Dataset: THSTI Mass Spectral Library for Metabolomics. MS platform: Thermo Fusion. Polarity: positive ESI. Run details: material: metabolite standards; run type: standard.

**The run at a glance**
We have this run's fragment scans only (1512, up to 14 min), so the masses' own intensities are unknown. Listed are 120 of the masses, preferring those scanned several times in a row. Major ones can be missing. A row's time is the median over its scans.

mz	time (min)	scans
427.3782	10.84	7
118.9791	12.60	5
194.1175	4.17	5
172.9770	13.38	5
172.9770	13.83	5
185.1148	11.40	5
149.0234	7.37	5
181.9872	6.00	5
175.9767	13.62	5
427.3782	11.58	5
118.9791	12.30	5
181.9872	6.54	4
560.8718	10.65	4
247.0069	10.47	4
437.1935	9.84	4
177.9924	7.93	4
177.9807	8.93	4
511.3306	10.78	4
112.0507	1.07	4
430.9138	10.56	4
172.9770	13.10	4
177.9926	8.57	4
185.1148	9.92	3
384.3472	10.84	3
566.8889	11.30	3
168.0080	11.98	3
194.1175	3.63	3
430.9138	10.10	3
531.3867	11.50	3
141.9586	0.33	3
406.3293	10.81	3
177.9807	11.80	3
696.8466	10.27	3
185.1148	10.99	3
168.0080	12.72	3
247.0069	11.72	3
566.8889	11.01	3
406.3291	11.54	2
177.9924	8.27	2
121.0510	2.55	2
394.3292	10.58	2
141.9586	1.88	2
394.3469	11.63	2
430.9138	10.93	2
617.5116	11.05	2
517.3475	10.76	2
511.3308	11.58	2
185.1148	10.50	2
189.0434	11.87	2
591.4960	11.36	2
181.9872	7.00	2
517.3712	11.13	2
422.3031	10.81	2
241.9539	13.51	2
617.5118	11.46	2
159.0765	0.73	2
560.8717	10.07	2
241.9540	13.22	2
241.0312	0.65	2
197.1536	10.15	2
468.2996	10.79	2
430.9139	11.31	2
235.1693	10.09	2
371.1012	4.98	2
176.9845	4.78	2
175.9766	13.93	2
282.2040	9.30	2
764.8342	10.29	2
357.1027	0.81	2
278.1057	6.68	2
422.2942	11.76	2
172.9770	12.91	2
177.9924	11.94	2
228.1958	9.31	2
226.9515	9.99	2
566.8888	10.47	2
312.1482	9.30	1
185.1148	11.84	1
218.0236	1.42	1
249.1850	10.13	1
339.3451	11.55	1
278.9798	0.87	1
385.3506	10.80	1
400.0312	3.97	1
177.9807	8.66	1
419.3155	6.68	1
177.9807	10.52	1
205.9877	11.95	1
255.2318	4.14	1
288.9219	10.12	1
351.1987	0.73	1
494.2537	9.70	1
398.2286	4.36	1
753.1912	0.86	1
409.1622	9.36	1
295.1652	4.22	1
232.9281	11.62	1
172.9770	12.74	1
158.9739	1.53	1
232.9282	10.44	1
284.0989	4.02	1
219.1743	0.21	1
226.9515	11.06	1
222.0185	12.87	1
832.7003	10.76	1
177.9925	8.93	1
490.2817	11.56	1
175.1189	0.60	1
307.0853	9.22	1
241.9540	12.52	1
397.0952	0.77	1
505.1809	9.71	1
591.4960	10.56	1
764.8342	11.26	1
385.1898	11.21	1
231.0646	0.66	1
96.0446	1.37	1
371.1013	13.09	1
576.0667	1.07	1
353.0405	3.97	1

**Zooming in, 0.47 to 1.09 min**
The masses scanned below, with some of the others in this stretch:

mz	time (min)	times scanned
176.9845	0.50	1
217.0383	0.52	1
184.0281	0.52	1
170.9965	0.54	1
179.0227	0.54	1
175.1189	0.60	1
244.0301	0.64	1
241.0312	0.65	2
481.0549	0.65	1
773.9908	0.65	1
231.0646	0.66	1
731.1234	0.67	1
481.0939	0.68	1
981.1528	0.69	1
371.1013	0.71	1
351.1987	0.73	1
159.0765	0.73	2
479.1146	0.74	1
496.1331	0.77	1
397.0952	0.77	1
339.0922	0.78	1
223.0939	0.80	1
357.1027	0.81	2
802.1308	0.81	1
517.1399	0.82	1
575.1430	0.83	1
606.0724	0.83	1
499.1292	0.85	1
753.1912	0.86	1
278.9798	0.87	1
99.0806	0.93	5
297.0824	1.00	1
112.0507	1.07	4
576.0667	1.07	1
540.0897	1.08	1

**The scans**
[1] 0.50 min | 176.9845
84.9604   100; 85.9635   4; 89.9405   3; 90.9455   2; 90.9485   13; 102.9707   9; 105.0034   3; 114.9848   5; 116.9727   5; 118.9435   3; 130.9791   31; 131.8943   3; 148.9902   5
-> Likely inorganic or metal-containing ion.

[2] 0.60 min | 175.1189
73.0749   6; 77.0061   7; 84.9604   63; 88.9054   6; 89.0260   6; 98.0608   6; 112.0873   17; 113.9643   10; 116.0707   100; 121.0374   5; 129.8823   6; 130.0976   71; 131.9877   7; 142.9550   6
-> [M+H]+ of C6H14N4O2; a weak lead is Arginine, NC(N)=NCCCC(N)C(=O)O or something close to it. Likely class: Carboxylic acids and derivatives.
Chance of each structure for C6H14N4O2 [M+H]+: Arginine, NC(N)=NCCCC(N)C(=O)O 0.47; other 0.53
Peaks: 130.0976 C5H12N3O+ (CH3NO lost); 116.0707 C5H10NO2+ (CH5N3 lost); 112.0873 C5H10N3+ (CH5NO2 lost); 98.0608 C5H8NO+ (CH7N3O lost)

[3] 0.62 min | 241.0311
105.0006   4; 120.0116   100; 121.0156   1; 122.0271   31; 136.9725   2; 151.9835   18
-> [M+H]+, C6H12N2O4S2, NC(CSSCC(N)C(=O)O)C(=O)O, Cystine [level 2]. Compound class: Organic acids and derivatives > Carboxylic acids and derivatives.
Peaks: 151.9835 C3H6NO2S2+ (C3H7NO2 lost); 136.9725 C3H5O2S2+; 122.0271 C3H8NO2S+; 120.0116 C3H6NO2S+; 105.0006 C3H5O2S+

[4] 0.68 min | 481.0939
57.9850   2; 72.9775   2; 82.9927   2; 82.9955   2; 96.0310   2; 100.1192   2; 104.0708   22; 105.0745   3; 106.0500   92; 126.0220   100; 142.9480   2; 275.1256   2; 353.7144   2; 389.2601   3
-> Unassigned.

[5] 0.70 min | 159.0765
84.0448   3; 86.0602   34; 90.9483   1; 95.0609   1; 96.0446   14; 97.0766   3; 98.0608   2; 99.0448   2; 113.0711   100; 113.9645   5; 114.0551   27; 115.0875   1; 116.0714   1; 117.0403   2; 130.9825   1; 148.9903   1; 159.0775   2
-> Composition C6H11N2O3+; not identified further. Likely class: Carboxylic acids and derivatives.
Peaks: 159.0775 precursor; 114.0551 C5H8NO2+ (CH3NO lost); 113.0711 C5H9N2O+ (CH2O2 lost); 96.0446 C5H6NO+ (CH5NO2 lost); 86.0602 C4H8NO+ (C2H3NO2 lost)

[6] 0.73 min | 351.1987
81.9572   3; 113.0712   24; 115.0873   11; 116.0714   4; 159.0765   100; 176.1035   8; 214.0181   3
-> Composition C12H27N6O6+; not identified further. Likely class: Carboxylic acids and derivatives.
Peaks: 176.1035 C6H14N3O3+; 159.0765 C6H11N2O3+; 115.0873 C5H11N2O+; 113.0712 C5H9N2O+

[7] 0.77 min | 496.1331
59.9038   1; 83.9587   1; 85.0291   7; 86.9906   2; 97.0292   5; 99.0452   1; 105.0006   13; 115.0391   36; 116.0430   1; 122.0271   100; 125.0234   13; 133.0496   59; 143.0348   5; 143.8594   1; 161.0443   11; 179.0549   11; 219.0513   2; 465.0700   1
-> No annotation.

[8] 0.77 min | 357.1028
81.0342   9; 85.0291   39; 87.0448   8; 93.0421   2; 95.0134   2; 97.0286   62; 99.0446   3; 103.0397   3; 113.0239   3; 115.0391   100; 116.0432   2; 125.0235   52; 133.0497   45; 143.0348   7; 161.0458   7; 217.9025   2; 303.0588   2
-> Ion C12H21O12+, likely [M+H]+ of C12H20O12; structure open.
Peaks: 143.0348 C6H7O4+; 133.0497 C5H9O4+; 125.0235 C6H5O3+; 115.0391 C5H7O3+; 97.0286 C5H5O2+; 87.0448 C4H7O2+; 85.0291 C4H5O2+; 81.0342 C5H5O+

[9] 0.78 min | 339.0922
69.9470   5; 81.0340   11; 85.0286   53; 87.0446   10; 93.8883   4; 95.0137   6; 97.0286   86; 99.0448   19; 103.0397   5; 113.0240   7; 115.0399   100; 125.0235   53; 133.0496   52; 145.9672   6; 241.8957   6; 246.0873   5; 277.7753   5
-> Elutes with scan 8, and together they fit one molecule, C12H20O12, as [M+H]+ there and [M+H-H2O]+ here. That would make the ion C12H19O11+.
Peaks: 133.0496 C5H9O4+; 125.0235 C6H5O3+; 115.0399 C5H7O3+; 113.0240 C5H5O3+; 103.0397 C4H7O3+; 99.0448 C5H7O2+; 97.0286 C5H5O2+; 95.0137 C5H3O2+; 87.0446 C4H7O2+; 85.0286 C4H5O2+; 81.0340 C5H5O+

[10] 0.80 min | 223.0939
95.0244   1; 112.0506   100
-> Composition C8H11N6O2+; not identified further. Likely class: Diazines.
Peaks: 112.0506 C4H6N3O+

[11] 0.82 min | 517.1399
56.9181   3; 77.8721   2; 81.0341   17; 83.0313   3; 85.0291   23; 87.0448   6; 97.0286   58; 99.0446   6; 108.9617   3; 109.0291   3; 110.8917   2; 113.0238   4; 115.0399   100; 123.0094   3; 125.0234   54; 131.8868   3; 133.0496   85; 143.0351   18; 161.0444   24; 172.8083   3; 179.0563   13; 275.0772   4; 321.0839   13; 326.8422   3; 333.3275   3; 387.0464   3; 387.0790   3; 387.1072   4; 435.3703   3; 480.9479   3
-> Ion C18H29O17+, likely [M+H]+ of C18H28O17; structure open.
Peaks: 161.0444 C6H9O5+; 133.0496 C5H9O4+; 125.0234 C6H5O3+; 115.0399 C5H7O3+; 99.0446 C5H7O2+; 97.0286 C5H5O2+; 87.0448 C4H7O2+; 85.0291 C4H5O2+; 81.0341 C5H5O+

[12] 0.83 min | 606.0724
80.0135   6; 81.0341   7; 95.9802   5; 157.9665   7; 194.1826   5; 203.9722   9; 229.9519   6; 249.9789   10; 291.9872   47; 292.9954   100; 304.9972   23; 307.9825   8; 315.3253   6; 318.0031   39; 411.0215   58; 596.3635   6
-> Ranked ion formulas (unconfirmed): C17H26N3O17P2+ 0.25.

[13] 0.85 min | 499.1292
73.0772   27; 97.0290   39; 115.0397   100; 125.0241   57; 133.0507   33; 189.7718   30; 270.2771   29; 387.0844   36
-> Best ion formula, uncertain: C18H27O16+.
Peaks: 125.0241 C6H5O3+; 115.0397 C5H7O3+; 97.0290 C5H5O2+

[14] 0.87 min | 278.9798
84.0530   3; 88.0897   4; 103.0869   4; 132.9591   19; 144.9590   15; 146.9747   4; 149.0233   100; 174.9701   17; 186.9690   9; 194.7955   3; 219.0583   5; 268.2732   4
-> Ranked ion formulas (unconfirmed): C8H7O9S+ 0.32.

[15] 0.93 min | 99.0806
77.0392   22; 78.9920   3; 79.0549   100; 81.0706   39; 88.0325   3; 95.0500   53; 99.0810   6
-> Ion C6H11O+, likely [M+H]+ of C6H10O; structure open.

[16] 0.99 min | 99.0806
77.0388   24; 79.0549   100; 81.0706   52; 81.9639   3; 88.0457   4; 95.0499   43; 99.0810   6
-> Ion C6H11O+, likely [M+H]+ of C6H10O; structure open.

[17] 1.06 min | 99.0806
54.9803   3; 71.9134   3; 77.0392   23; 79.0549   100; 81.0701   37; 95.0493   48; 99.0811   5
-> Ion C6H11O+, likely [M+H]+ of C6H10O; structure open.

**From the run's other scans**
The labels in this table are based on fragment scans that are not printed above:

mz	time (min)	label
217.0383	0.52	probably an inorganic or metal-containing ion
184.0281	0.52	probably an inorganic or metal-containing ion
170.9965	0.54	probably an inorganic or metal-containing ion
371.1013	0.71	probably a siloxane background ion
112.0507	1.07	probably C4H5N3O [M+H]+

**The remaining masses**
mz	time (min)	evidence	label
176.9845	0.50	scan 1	probably an inorganic or metal-containing ion
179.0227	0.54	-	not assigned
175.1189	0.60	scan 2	tentatively Arginine or an isomer, C6H14N4O2 [M+H]+
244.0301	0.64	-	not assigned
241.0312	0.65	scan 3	putatively Cystine, C6H12N2O4S2 [M+H]+
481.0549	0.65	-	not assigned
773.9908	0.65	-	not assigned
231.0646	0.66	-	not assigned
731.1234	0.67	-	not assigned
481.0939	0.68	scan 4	not assigned
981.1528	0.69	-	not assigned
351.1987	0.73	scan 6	C12H27N6O6+
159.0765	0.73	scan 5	C6H11N2O3+
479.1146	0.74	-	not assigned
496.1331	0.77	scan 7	not assigned
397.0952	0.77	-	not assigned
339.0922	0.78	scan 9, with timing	probably [M+H-H2O]+ of the molecule that gives 357.1027 (C12H20O12)
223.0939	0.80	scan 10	C8H11N6O2+
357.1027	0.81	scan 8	probably C12H20O12 [M+H]+
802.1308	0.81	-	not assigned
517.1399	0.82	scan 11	probably C18H28O17 [M+H]+
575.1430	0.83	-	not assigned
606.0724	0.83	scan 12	not assigned
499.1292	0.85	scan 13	tentatively C18H27O16+
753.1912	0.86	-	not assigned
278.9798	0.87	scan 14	not assigned
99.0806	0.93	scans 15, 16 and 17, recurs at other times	probably C6H10O [M+H]+ (perhaps background, or a peak's tail)
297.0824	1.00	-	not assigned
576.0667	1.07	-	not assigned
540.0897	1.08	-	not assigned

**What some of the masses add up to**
- At 0.81 min, 2 masses probably come from one molecule, C12H20O12: 357.1027 [M+H]+ and 339.0922 [M+H-H2O]+.